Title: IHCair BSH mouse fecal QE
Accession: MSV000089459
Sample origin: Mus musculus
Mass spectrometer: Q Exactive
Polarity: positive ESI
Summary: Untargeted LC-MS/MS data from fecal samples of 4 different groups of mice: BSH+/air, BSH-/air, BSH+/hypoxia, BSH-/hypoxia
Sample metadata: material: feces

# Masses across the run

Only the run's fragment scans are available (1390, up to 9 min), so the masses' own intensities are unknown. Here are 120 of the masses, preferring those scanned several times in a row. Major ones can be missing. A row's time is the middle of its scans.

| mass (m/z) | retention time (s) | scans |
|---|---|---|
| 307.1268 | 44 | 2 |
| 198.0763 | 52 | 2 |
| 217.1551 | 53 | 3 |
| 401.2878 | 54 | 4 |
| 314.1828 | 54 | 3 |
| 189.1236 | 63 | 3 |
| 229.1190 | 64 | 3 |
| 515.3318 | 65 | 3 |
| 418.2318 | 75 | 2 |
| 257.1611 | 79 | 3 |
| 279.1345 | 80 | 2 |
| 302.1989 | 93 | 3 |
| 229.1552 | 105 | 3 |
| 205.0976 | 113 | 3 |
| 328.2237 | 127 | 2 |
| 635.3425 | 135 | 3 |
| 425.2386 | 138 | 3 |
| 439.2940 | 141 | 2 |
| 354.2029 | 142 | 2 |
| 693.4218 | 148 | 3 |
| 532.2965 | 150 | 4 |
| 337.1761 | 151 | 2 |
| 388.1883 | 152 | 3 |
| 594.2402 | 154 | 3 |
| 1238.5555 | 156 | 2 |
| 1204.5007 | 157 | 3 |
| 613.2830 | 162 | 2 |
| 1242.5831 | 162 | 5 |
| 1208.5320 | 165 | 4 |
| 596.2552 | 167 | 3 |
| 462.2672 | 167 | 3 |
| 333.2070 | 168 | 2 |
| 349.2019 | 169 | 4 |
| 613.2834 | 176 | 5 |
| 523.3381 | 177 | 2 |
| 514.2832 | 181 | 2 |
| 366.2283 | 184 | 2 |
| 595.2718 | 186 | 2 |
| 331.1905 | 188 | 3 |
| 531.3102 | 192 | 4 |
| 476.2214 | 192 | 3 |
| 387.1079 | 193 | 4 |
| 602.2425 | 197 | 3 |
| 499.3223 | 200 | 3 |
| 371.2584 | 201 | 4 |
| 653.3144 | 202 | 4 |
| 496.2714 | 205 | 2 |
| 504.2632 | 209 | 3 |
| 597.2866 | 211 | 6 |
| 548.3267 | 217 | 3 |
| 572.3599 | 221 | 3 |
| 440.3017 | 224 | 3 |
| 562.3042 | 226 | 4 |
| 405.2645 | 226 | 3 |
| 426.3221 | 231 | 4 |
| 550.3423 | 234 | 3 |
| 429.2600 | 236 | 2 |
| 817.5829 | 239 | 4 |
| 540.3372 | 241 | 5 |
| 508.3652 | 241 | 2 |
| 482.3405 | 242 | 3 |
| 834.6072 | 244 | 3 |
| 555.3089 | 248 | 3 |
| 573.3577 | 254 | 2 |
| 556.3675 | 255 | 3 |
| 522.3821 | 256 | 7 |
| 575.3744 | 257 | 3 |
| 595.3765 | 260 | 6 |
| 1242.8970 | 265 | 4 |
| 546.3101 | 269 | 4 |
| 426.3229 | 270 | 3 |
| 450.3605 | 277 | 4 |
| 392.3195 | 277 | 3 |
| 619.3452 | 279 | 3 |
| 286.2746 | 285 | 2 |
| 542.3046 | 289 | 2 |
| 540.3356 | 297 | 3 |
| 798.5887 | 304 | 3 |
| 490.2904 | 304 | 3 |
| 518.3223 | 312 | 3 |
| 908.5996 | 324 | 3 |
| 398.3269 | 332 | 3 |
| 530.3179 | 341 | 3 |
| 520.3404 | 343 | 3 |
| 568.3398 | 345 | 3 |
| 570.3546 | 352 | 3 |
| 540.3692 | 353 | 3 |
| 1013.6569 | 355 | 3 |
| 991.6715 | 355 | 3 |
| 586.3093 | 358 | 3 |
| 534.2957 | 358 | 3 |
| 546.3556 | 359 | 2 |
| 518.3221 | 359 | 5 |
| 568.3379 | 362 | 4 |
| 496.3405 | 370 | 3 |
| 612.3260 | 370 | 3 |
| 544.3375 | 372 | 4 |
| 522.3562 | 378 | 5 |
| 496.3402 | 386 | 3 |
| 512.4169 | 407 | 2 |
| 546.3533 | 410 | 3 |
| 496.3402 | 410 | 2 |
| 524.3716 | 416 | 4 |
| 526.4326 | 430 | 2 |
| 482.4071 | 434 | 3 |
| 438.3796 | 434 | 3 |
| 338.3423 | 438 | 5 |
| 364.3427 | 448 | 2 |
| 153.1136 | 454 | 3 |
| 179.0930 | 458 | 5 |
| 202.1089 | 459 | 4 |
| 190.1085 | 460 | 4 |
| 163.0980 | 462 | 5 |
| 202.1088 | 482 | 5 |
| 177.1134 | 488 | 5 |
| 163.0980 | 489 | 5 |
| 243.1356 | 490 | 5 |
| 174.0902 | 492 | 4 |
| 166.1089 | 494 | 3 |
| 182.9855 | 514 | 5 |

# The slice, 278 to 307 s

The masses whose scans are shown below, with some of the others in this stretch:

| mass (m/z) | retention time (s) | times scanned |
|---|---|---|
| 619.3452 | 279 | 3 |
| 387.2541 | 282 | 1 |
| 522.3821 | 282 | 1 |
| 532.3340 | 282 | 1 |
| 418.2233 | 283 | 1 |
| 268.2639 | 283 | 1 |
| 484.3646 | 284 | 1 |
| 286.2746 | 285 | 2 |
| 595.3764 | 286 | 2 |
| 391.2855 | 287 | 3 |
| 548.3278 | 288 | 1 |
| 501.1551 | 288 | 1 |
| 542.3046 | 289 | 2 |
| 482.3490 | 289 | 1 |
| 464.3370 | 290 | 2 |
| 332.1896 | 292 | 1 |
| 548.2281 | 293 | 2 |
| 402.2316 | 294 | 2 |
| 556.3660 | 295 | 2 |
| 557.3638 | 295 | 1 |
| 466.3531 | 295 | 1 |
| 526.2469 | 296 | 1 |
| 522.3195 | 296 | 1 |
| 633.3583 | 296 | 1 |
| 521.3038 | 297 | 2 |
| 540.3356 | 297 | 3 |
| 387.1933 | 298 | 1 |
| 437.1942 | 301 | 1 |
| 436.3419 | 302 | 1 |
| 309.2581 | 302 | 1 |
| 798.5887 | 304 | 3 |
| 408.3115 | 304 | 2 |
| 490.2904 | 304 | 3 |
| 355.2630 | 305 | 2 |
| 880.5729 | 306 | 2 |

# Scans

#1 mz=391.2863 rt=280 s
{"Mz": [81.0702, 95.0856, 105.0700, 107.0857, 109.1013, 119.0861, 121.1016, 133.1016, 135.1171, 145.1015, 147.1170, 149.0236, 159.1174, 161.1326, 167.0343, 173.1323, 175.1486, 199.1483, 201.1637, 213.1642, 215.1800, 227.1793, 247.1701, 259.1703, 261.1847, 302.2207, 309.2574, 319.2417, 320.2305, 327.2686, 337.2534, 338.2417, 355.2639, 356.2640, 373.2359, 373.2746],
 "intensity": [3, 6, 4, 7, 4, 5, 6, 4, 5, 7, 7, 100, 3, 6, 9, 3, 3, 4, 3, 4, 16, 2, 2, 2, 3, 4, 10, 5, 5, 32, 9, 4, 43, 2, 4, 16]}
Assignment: [M+H]+ of C24H38O4; probably 12-Ketolithocholic acid, CC(CCC(=O)O)C1CCC2C3CCC4CC(O)CCC4(C)C3CC(=O)C12C or a near isomer. Estimated probability 0.76. Class: Steroids and steroid derivatives.
Peak formulas, by exact mass: 373.2746: C24H37O3+ (H2O lost); 355.2639: C24H35O2+ (2 H2O lost); 337.2534: C24H33O+ (3 H2O lost); 327.2686: C23H35O+ (CH2O2 + H2O lost); 319.2417: C24H31+; 309.2574: C23H33+; 215.1800: C16H23+ (C8H16O4 lost); 213.1642: C16H21+ (C8H18O4 lost); 199.1483: C15H19+ (C9H20O4 lost); 167.0343: C8H7O4+; 161.1326: C12H17+; 149.0236: C8H5O3+; 147.1170: C11H15+; 145.1015: C11H13+; 135.1171: C10H15+; 121.1016: C9H13+; 119.0861: C9H11+; 109.1013: C8H13+; 107.0857: C8H11+; 95.0856: C7H11+
Candidates for C24H38O4 [M+H]+, with the chance of each: 12-Ketolithocholic acid, CC(CCC(=O)O)C1CCC2C3CCC4CC(O)CCC4(C)C3CC(=O)C12C 0.29; 3beta-Hydroxy-11-oxo-5beta-cholan-24-oic Acid, CC(CCC(=O)O)C1CCC2C3CCC4CC(O)CCC4(C)C3C(=O)CC12C 0.12; 3alpha,7beta-Dihydroxy-5beta-chol-22-en-24-oic Acid, CC(C=CC(=O)O)C1CCC2C3C(O)CC4CC(O)CCC4(C)C3CCC12C 0.06; 7beta-Hydroxy-12-oxo-5beta-cholan-24-oic Acid, CC(CCC(=O)O)C1CCC2C3C(O)CC4CCCCC4(C)C3CC(=O)C12C 0.05; other 0.48

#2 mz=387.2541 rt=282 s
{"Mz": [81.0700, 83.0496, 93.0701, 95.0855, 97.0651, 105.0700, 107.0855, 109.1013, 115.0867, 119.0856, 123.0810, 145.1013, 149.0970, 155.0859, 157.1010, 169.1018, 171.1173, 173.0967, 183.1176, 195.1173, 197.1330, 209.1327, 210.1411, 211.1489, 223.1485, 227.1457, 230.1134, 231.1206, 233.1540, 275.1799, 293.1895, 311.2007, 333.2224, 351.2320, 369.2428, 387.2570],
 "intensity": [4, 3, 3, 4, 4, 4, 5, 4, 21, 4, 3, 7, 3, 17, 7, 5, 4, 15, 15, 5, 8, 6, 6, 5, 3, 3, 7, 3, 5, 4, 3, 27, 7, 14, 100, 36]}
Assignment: Ion formula C24H35O4+; adduct and structure open. Estimated probability 1.00.
Peak formulas, by exact mass: 387.2570: precursor; 369.2428: C24H33O3+ (H2O lost); 351.2320: C24H31O2+ (2 H2O lost); 333.2224: C24H29O+ (3 H2O lost); 311.2007: C21H27O2+ (C3H8O2 lost); 275.1799: C21H23+; 233.1540: C15H21O2+ (C9H14O2 lost); 211.1489: C16H19+ (C8H16O4 lost); 209.1327: C16H17+ (C8H18O4 lost); 197.1330: C15H17+ (C9H18O4 lost); 195.1173: C15H15+ (C9H20O4 lost); 183.1176: C14H15+; 173.0967: C12H13O+; 169.1018: C13H13+; 157.1010: C12H13+; 155.0859: C12H11+; 145.1013: C11H13+; 119.0856: C9H11+; 109.1013: C8H13+; 107.0855: C8H11+; 97.0651: C6H9O+

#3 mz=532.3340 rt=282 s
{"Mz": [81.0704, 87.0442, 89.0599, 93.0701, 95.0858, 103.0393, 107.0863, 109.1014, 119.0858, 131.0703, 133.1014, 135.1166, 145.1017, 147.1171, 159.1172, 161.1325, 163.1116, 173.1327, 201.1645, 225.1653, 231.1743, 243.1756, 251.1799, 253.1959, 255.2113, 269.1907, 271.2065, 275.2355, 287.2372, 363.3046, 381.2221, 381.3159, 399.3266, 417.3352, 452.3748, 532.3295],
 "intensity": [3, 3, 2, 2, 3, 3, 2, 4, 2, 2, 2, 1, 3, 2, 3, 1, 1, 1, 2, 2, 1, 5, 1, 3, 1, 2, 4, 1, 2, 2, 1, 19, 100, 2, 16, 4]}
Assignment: Ion C27H50NO7S+, likely [M+NH4]+ of C27H46O7S; structure open.

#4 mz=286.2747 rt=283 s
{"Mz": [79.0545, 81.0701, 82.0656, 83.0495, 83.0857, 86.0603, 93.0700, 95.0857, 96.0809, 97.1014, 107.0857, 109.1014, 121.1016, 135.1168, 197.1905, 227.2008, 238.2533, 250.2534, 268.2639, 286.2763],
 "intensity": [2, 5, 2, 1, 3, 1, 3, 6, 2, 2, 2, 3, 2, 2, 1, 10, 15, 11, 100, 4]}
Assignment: Ion C17H36NO2+, likely [M+H]+ of C17H35NO2; structure open. Estimated probability 1.00. Class: Organooxygen compounds.
Peak formulas, by exact mass: 286.2763: precursor; 268.2639: C17H34NO+ (H2O lost); 250.2534: C17H32N+ (2 H2O lost); 238.2533: C16H32N+ (CH4O2 lost); 227.2008: C14H27O2+ (C3H9N lost); 95.0857: C7H11+; 81.0701: C6H9+

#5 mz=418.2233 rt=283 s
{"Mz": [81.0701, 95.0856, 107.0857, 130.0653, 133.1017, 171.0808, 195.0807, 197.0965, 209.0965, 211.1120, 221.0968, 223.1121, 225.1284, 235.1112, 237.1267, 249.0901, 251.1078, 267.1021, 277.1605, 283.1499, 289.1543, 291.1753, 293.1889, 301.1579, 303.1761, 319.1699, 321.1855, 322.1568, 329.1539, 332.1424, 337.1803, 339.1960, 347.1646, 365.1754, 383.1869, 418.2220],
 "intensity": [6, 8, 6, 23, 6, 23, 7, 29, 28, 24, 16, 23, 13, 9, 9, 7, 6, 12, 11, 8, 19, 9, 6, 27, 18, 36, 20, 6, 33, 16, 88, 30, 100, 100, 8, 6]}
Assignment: Ion formula C23H32NO6+; adduct and structure open. Estimated probability 0.94.
Peak formulas, by exact mass: 418.2220: precursor; 383.1869: C23H27O5+ (H2O + NH3 lost); 365.1754: C23H25O4+ (2 H2O + NH3 lost); 347.1646: C23H23O3+; 339.1960: C22H27O3+ (CH5NO3 lost); 337.1803: C22H25O3+; 332.1424: C22H20O3+•; 329.1539: C23H21O2+; 321.1855: C22H25O2+; 319.1699: C22H23O2+; 303.1761: C22H23O+; 301.1579: C22H21O+; 291.1753: C21H23O+; 283.1499: C22H19+; 277.1605: C20H21O+; 237.1267: C17H17O+ (C6H15NO5 lost); 225.1284: C16H17O+ (C7H15NO5 lost); 223.1121: C16H15O+ (C7H17NO5 lost); 221.0968: C16H13O+; 211.1120: C15H15O+; 209.0965: C15H13O+; 197.0965: C14H13O+; 195.0807: C14H11O+; 171.0808: C12H11O+; 133.1017: C10H13+; 107.0857: C8H11+; 95.0856: C7H11+; 81.0701: C6H9+

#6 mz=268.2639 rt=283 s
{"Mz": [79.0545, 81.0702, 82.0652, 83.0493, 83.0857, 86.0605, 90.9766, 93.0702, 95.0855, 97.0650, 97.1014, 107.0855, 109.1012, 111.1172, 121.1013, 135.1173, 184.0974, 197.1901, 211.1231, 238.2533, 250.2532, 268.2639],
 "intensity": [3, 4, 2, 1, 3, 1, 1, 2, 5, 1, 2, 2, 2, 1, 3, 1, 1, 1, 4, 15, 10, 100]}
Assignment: Appears at about the same time as scan 4, and the two masses fit one molecule, C17H35NO2, as [M+H]+ there and [M+H-H2O]+ here. That would make the ion C17H34NO+.
Peak formulas, by exact mass: 268.2639: precursor; 250.2532: C17H32N+ (H2O lost); 238.2533: C16H32N+ (CH2O lost); 197.1901: C13H25O+ (C4H9N lost); 135.1173: C10H15+; 121.1013: C9H13+; 111.1172: C8H15+ (C9H19NO lost); 109.1012: C8H13+ (C9H21NO lost); 107.0855: C8H11+; 97.1014: C7H13+ (C10H21NO lost); 97.0650: C6H9O+ (C11H25N lost); 95.0855: C7H11+ (C10H23NO lost); 93.0702: C7H9+; 86.0605: C4H8NO+ (C13H26 lost); 83.0857: C6H11+ (C11H23NO lost); 83.0493: C5H7O+ (C12H27N lost); 82.0652: C5H8N+ (C12H26O lost); 81.0702: C6H9+ (C11H25NO lost); 79.0545: C6H7+

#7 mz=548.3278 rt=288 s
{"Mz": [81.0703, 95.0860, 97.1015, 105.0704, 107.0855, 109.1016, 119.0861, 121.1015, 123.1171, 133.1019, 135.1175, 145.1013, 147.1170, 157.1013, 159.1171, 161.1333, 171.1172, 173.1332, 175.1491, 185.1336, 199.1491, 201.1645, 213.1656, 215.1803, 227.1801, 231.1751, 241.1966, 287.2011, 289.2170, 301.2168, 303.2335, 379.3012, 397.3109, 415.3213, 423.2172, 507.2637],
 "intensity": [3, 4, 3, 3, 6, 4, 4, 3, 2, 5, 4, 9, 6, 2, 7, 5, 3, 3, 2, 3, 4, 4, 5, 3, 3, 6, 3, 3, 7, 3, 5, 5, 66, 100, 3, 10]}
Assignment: Ion C27H50NO8S+, likely [M+NH4]+ of C27H46O8S; structure open.

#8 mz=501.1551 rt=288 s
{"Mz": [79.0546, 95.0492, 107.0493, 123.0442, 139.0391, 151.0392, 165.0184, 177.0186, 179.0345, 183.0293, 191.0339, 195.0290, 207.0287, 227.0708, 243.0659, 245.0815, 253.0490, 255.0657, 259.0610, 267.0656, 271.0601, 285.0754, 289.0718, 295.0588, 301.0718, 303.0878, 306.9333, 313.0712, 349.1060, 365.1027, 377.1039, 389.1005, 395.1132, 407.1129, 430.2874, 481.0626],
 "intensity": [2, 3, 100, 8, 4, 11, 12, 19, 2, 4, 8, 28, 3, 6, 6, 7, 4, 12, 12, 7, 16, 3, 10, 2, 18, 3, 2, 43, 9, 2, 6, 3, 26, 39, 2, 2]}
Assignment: Ion C29H25O8+, likely [M+H]+ of C29H24O8; structure open. Estimated probability 0.97. Class: Diarylheptanoids.
Peak formulas, by exact mass: 407.1129: C23H19O7+ (C6H6O lost); 395.1132: C22H19O7+ (C7H6O lost); 377.1039: C22H17O6+ (C7H8O2 lost); 349.1060: C21H17O5+ (C8H8O3 lost); 313.0712: C17H13O6+ (C12H12O2 lost); 301.0718: C16H13O6+; 289.0718: C15H13O6+; 271.0601: C15H11O5+; 267.0656: C16H11O4+; 259.0610: C14H11O5+; 255.0657: C15H11O4+; 245.0815: C14H13O4+; 243.0659: C14H11O4+; 227.0708: C14H11O3+; 195.0290: C9H7O5+; 191.0339: C10H7O4+; 183.0293: C8H7O5+; 177.0186: C9H5O4+; 165.0184: C8H5O4+; 151.0392: C8H7O3+; 139.0391: C7H7O3+; 123.0442: C7H7O2+; 107.0493: C7H7O+
Candidates for C29H24O8 [M+H]+, with the chance of each: gericudranin D, O=C1c2c(O)c(Cc3ccc(O)cc3)c(O)c(Cc3ccc(O)cc3)c2OC(c2ccc(O)cc2)C1O 0.14; other 0.86

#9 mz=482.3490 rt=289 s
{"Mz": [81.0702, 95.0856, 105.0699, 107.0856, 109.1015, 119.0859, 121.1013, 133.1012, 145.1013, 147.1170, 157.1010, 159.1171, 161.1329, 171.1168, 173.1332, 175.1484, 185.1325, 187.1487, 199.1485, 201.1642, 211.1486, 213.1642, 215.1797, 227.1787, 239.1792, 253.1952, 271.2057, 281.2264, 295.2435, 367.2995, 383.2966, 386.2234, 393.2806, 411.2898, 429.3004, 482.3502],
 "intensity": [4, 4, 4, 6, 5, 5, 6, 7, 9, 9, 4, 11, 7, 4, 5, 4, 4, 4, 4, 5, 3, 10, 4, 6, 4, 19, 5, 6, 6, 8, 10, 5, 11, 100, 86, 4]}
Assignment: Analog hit: trihydroxycholestanoic acid | CC(CCCC(C)C1CCC2C3C(O)CC4CC(O)CCC4(C)C3CC(O)C12C)C(=O)O | [M+NH4]+ | delta +13.9793 | +O -H2. Formula C27H44O6, [M+NH4]+. Suggests CH2 oxidized to a carbonyl. The scaffold is a hypothesis.
Peak formulas, by exact mass: 482.3502: precursor; 429.3004: C27H41O4+ (2 H2O + NH3 lost); 411.2898: C27H39O3+; 393.2806: C27H37O2+; 253.1952: C19H25+; 227.1787: C17H23+; 215.1797: C16H23+; 213.1642: C16H21+; 201.1642: C15H21+; 199.1485: C15H19+; 187.1487: C14H19+; 185.1325: C14H17+; 173.1332: C13H17+; 171.1168: C13H15+; 161.1329: C12H17+; 159.1171: C12H15+; 157.1010: C12H13+; 147.1170: C11H15+; 145.1013: C11H13+; 133.1012: C10H13+; 121.1013: C9H13+; 119.0859: C9H11+; 109.1015: C8H13+; 107.0856: C8H11+; 105.0699: C8H9+; 95.0856: C7H11+; 81.0702: C6H9+

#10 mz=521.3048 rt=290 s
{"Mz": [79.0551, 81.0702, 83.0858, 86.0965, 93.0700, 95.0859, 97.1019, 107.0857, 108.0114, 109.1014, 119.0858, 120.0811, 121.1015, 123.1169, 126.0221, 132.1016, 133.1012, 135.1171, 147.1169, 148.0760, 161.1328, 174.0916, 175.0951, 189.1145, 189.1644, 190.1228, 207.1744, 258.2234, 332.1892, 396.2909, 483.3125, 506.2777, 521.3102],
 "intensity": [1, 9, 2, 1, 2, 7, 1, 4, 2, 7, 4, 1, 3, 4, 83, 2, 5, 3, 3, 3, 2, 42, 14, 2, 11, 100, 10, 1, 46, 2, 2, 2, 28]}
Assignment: Small ions: 109.1014 C8H13+, 95.0859 C7H11+, 81.0702 C6H9+. Candidate ion formulas, none certain: C28H45N2O5S+, score 0.47.

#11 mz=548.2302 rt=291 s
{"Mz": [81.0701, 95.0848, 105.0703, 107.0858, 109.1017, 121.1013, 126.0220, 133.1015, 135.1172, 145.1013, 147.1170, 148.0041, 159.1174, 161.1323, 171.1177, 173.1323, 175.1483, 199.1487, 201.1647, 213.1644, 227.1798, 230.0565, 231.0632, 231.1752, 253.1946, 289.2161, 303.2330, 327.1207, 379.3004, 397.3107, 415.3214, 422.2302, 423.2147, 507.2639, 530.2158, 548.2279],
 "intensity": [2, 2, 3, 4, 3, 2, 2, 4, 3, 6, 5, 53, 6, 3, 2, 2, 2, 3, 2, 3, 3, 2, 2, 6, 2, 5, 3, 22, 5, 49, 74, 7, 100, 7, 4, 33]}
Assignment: Small ions: 159.1174 C12H15+, 147.1170 C11H15+, 145.1013 C11H13+.

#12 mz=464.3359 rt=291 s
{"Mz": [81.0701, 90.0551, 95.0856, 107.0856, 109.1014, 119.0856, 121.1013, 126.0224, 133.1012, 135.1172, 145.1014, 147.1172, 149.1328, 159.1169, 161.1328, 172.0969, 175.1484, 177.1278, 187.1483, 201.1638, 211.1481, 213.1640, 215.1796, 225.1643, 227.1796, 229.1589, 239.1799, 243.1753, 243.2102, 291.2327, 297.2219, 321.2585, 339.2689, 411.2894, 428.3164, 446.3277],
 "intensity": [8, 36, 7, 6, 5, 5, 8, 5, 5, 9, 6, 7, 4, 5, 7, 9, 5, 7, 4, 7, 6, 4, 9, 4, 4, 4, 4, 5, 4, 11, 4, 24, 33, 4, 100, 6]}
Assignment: Neutral formula C27H45NO5 ([M+H]+); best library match Ala-DCA, SMILES C12(C)CCC(O)CC1CCC1C2CC(O)C2(C)C(C(C)CCC(=O)NC(C)C(=O)O)CCC12. The isomer Alanine conjugated chenodeoxycholic acid (CC(NC(=O)CCC(C)C1CCC2C3C(O)CC4CC(O)CCC4(C)C3CCC12C)C(=O)O) fits about as well.
Peak formulas, by exact mass: 446.3277: C27H44NO4+ (H2O lost); 428.3164: C27H42NO3+ (2 H2O lost); 339.2689: C24H35O+; 321.2585: C24H33+; 243.2102: C18H27+; 243.1753: C17H23O+; 239.1799: C18H23+; 229.1589: C16H21O+; 227.1796: C17H23+; 225.1643: C17H21+; 215.1796: C16H23+; 213.1640: C16H21+; 211.1481: C16H19+; 201.1638: C15H21+; 187.1483: C14H19+; 177.1278: C12H17O+; 175.1484: C13H19+; 172.0969: C8H14NO3+; 161.1328: C12H17+; 159.1169: C12H15+; 149.1328: C11H17+; 147.1172: C11H15+; 145.1014: C11H13+; 135.1172: C10H15+; 133.1012: C10H13+; 121.1013: C9H13+; 119.0856: C9H11+; 109.1014: C8H13+; 107.0856: C8H11+; 95.0856: C7H11+; 90.0551: C3H8NO2+; 81.0701: C6H9+

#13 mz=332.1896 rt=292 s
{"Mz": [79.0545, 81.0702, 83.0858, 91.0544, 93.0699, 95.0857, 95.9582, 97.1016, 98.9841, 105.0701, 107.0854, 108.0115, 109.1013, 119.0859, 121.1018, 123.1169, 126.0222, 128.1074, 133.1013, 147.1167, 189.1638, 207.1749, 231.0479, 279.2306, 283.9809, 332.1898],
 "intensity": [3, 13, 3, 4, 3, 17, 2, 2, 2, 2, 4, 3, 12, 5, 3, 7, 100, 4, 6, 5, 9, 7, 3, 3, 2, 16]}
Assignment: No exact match. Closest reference: FA 18:2 amide of taurine ([M+H]+ 388.2516), shifted by -56.0626 (-C4H8). Ion C16H30NO4S+, neutral C16H29NO4S. Likely change: C4H8 fewer (shorter chain). The scaffold is a hypothesis.
Peak formulas, by exact mass: 332.1898: precursor; 207.1749: C14H23O+ (C2H7NO3S lost); 189.1638: C14H21+; 147.1167: C11H15+; 133.1013: C10H13+; 126.0222: C2H8NO3S+; 123.1169: C9H15+; 121.1018: C9H13+; 119.0859: C9H11+; 109.1013: C8H13+; 108.0115: C2H6NO2S+; 107.0854: C8H11+; 105.0701: C8H9+; 97.1016: C7H13+; 95.0857: C7H11+; 93.0699: C7H9+; 91.0544: C7H7+; 83.0858: C6H11+; 81.0702: C6H9+; 79.0545: C6H7+

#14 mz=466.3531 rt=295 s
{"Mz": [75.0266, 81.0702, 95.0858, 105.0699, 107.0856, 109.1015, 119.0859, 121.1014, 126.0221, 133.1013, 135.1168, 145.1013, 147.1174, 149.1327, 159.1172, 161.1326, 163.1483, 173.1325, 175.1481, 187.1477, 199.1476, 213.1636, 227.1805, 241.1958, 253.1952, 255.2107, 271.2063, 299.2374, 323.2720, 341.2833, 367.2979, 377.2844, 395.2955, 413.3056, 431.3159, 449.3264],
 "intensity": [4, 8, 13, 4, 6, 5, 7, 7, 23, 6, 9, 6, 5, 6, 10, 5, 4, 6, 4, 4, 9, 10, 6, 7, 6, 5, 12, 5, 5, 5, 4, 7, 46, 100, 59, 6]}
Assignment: Ion C27H48NO5+, likely [M+NH4]+ of C27H44O5; structure open. Estimated probability 0.97. Class: Steroids and steroid derivatives.
Peak formulas, by exact mass: 449.3264: C27H45O5+ (NH3 lost); 431.3159: C27H43O4+ (H2O + NH3 lost); 413.3056: C27H41O3+ (2 H2O + NH3 lost); 395.2955: C27H39O2+; 377.2844: C27H37O+; 341.2833: C24H37O+; 255.2107: C19H27+; 253.1952: C19H25+; 241.1958: C18H25+; 227.1805: C17H23+; 213.1636: C16H21+; 199.1476: C15H19+; 175.1481: C13H19+; 173.1325: C13H17+; 161.1326: C12H17+; 159.1172: C12H15+; 149.1327: C11H17+; 147.1174: C11H15+; 145.1013: C11H13+; 135.1168: C10H15+; 133.1013: C10H13+; 121.1014: C9H13+; 119.0859: C9H11+; 109.1015: C8H13+; 107.0856: C8H11+; 95.0858: C7H11+; 81.0702: C6H9+
Candidates for C27H44O5 [M+NH4]+, with the chance of each: CC(=CCCC(C)C1CCC2C3C(O)CC4CC(O)CCC4(C)C3CC(O)C12C)C(=O)O 0.13; CC(CCC(O)C(C)C(=O)O)C1CCC2C3C(O)C=C4CC(O)CCC4(C)C3CCC12C 0.07; other 0.80

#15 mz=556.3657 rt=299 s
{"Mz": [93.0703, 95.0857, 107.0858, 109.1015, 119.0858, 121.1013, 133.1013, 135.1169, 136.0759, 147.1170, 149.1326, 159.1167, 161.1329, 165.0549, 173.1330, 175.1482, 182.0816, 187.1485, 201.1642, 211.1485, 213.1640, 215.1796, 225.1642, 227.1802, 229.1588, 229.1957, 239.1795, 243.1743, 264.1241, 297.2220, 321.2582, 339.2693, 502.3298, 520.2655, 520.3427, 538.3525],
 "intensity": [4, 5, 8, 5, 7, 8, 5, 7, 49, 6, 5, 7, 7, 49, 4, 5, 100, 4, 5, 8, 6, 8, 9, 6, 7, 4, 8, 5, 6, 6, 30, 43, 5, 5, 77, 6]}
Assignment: Putatively Tyr-DCA (C33H49NO6, [M+H]+): CC(CCC(=O)NC(Cc1ccc(O)cc1)C(=O)O)C1CCC2C3CCC4CC(O)CCC4(C)C3CC(O)C12C Alternative with the same formula: Tyr-CDCA (CC(CCC(=O)NC(Cc1ccc(O)cc1)C(=O)O)C1CCC2C3C(O)CC4CC(O)CCC4(C)C3CCC12C).
Peak formulas, by exact mass: 538.3525: C33H48NO5+ (H2O lost); 520.3427: C33H46NO4+ (2 H2O lost); 339.2693: C24H35O+; 321.2582: C24H33+; 297.2220: C21H29O+; 264.1241: C14H18NO4+; 243.1743: C17H23O+; 239.1795: C18H23+; 229.1957: C17H25+; 229.1588: C16H21O+; 227.1802: C17H23+; 225.1642: C17H21+; 215.1796: C16H23+; 213.1640: C16H21+; 211.1485: C16H19+; 201.1642: C15H21+; 187.1485: C14H19+; 182.0816: C9H12NO3+; 175.1482: C13H19+; 173.1330: C13H17+; 165.0549: C9H9O3+; 161.1329: C12H17+; 159.1167: C12H15+; 149.1326: C11H17+; 147.1170: C11H15+; 136.0759: C8H10NO+; 135.1169: C10H15+; 133.1013: C10H13+; 121.1013: C9H13+; 119.0858: C9H11+; 109.1015: C8H13+; 107.0858: C8H11+; 95.0857: C7H11+; 93.0703: C7H9+

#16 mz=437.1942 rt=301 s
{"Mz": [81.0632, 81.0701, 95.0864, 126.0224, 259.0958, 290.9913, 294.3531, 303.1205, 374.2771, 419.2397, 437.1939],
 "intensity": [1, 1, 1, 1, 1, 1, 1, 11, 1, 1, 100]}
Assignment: Ion C24H30NaO6+, likely [M+Na]+ of C24H30O6; structure open. Estimated probability 0.92.
Peak formulas, by exact mass: 437.1939: precursor; 303.1205: C15H20NaO5+ (C9H10O lost); 95.0864: C7H11+; 81.0701: C6H9+
Candidates for C24H30O6 [M+Na]+, with the chance of each: Dimethyldibenzylidene sorbitol, Cc1ccc(C2OC3COC(c4ccc(C)c(C)c4)OC3C(C(O)CO)O2)cc1C 0.22; CCc1ccc(C2OC3COC(c4ccc(CC)cc4)OC3C(C(O)CO)O2)cc1 0.05; Cc1ccc(C2OC3COC(c4ccc(C)cc4C)OC3C(C(O)CO)O2)c(C)c1 0.05; Cc1ccc(C2OCC(C3OC(c4ccc(C)c(C)c4)OC3C(O)CO)O2)cc1C 0.04; other 0.64

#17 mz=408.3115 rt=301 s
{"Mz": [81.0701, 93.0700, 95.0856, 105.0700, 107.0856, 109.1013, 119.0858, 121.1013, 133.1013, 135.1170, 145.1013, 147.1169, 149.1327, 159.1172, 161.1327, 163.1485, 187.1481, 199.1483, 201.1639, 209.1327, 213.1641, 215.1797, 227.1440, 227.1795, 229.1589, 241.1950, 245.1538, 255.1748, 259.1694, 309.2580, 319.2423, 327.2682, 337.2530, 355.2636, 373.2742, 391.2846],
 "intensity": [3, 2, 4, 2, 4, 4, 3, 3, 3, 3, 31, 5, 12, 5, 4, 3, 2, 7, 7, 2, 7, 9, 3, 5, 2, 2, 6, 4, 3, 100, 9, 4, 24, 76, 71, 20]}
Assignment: Level 3: C24H38O4 | [M+NH4]+ | 12-Ketolithocholic acid or isomer | CC(CCC(=O)O)C1CCC2C3CCC4CC(O)CCC4(C)C3CC(=O)C12C.
Peak formulas, by exact mass: 391.2846: C24H39O4+ (NH3 lost); 373.2742: C24H37O3+ (H2O + NH3 lost); 355.2636: C24H35O2+ (2 H2O + NH3 lost); 337.2530: C24H33O+; 309.2580: C23H33+; 215.1797: C16H23+ (C8H19NO4 lost); 213.1641: C16H21+; 201.1639: C15H21+; 199.1483: C15H19+; 187.1481: C14H19+; 163.1485: C12H19+; 161.1327: C12H17+; 159.1172: C12H15+; 149.1327: C11H17+; 147.1169: C11H15+; 145.1013: C11H13+; 135.1170: C10H15+; 133.1013: C10H13+; 121.1013: C9H13+; 119.0858: C9H11+; 109.1013: C8H13+; 107.0856: C8H11+; 105.0700: C8H9+; 95.0856: C7H11+; 93.0700: C7H9+; 81.0701: C6H9+

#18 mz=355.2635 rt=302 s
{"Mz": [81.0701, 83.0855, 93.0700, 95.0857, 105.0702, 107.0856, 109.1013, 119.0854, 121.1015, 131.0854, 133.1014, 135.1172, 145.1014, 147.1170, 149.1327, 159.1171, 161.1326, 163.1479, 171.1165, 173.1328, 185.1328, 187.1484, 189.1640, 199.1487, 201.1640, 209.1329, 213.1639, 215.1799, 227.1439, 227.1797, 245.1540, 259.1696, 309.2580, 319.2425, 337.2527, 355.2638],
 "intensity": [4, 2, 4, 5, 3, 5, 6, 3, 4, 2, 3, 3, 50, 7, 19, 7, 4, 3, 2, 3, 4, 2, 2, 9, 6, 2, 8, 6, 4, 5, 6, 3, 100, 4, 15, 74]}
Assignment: Comes out with scan 17, and the two masses fit one molecule, C24H38O4, as [M+NH4]+ there and [M+H-2H2O]+ here. The ion is then C24H35O2+.
Peak formulas, by exact mass: 355.2638: precursor; 337.2527: C24H33O+ (H2O lost); 319.2425: C24H31+ (2 H2O lost); 309.2580: C23H33+ (CH2O2 lost); 245.1540: C16H21O2+ (C8H14 lost); 227.1797: C17H23+ (C7H12O2 lost); 215.1799: C16H23+ (C8H12O2 lost); 213.1639: C16H21+ (C8H14O2 lost); 201.1640: C15H21+ (C9H14O2 lost); 199.1487: C15H19+ (C9H16O2 lost); 161.1326: C12H17+ (C12H18O2 lost); 159.1171: C12H15+ (C12H20O2 lost); 149.1327: C11H17+; 147.1170: C11H15+; 145.1014: C11H13+; 121.1015: C9H13+; 109.1013: C8H13+; 107.0856: C8H11+; 95.0857: C7H11+; 81.0701: C6H9+

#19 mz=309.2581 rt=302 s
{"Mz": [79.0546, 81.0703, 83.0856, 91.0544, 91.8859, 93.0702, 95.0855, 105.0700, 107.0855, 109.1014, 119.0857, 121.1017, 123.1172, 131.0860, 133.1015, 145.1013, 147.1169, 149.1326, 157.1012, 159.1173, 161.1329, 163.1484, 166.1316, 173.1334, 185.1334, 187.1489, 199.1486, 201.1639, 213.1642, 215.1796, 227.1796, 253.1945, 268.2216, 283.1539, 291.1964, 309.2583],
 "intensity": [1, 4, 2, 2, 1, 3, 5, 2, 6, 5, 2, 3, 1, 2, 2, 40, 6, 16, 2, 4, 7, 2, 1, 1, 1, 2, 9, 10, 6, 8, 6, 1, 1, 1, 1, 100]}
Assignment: Ion formula C23H33+; adduct and structure open. Possibly formed in the source. Estimated probability 0.97.
Peak formulas, by exact mass: 309.2583: precursor; 227.1796: C17H23+ (C6H10 lost); 215.1796: C16H23+ (C7H10 lost); 213.1642: C16H21+ (C7H12 lost); 201.1639: C15H21+ (C8H12 lost); 199.1486: C15H19+ (C8H14 lost); 187.1489: C14H19+ (C9H14 lost); 163.1484: C12H19+ (C11H14 lost); 161.1329: C12H17+ (C11H16 lost); 159.1173: C12H15+ (C11H18 lost); 157.1012: C12H13+ (C11H20 lost); 149.1326: C11H17+ (C12H16 lost); 147.1169: C11H15+ (C12H18 lost); 145.1013: C11H13+ (C12H20 lost); 133.1015: C10H13+ (C13H20 lost); 121.1017: C9H13+ (C14H20 lost); 119.0857: C9H11+ (C14H22 lost); 109.1014: C8H13+; 107.0855: C8H11+; 105.0700: C8H9+; 95.0855: C7H11+; 93.0702: C7H9+; 91.0544: C7H7+; 83.0856: C6H11+; 81.0703: C6H9+

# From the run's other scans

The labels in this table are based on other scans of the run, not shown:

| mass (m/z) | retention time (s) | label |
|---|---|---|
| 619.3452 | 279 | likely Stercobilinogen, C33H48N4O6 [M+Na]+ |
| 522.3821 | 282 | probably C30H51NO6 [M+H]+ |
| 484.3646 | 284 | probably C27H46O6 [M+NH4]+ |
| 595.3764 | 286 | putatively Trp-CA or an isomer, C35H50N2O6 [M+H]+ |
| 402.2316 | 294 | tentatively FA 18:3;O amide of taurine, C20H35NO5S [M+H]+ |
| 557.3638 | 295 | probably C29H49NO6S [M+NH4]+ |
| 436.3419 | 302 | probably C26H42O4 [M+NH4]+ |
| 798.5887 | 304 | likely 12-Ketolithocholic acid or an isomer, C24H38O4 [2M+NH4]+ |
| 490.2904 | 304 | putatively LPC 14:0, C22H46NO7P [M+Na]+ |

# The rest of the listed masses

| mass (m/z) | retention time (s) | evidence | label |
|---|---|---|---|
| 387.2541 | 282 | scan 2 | C24H35O4+ |
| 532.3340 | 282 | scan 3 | probably C27H46O7S [M+NH4]+ |
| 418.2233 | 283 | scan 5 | C23H32NO6+ |
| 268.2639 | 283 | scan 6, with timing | probably [M+H-H2O]+ of the molecule that gives 286.2746 (C17H35NO2) |
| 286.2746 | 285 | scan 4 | probably C17H35NO2 [M+H]+ |
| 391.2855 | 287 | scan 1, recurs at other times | likely 12-Ketolithocholic acid or an isomer, C24H38O4 [M+H]+ (perhaps background, or a peak's tail) |
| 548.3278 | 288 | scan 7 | probably C27H46O8S [M+NH4]+ |
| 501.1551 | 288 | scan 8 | probably C29H24O8 [M+H]+ |
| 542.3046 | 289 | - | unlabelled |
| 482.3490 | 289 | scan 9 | probably C27H44O6 [M+NH4]+ |
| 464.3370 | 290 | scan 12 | putatively Ala-DCA or an isomer, C27H45NO5 [M+H]+ |
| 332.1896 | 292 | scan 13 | probably C16H29NO4S [M+H]+ |
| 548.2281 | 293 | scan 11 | unlabelled |
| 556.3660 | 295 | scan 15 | putatively Tyr-DCA or an isomer, C33H49NO6 [M+H]+ |
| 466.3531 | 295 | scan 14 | probably C27H44O5 [M+NH4]+ |
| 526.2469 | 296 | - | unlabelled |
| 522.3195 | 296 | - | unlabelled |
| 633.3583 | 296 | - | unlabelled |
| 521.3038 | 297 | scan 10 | unlabelled |
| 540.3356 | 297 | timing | probably [M+H]+ of the molecule that gives 557.3638 (C29H49NO6S) |
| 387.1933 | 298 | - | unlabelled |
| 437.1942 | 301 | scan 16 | probably C24H30O6 [M+Na]+ |
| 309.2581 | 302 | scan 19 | probably C23H33+ |
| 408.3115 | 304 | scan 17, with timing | probably [M+NH4]+ of the molecule that gives 798.5887 (likely 12-Ketolithocholic acid or an isomer) |
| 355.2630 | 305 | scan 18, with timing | probably [M+H-2H2O]+ of the molecule that gives 798.5887 (likely 12-Ketolithocholic acid or an isomer) |
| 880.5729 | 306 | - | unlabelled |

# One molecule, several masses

- At 285 s, 2 masses probably come from one molecule, C17H35NO2: 286.2746 [M+H]+ and 268.2639 [M+H-H2O]+.
- At 295 s, 2 masses probably come from one molecule, C29H49NO6S: 557.3638 [M+NH4]+ and 540.3356 [M+H]+.
- At 304 s, 3 masses probably come from one molecule, likely 12-Ketolithocholic acid or an isomer (C24H38O4): 798.5887 [2M+NH4]+, 408.3115 [M+NH4]+ and 355.2630 [M+H-2H2O]+.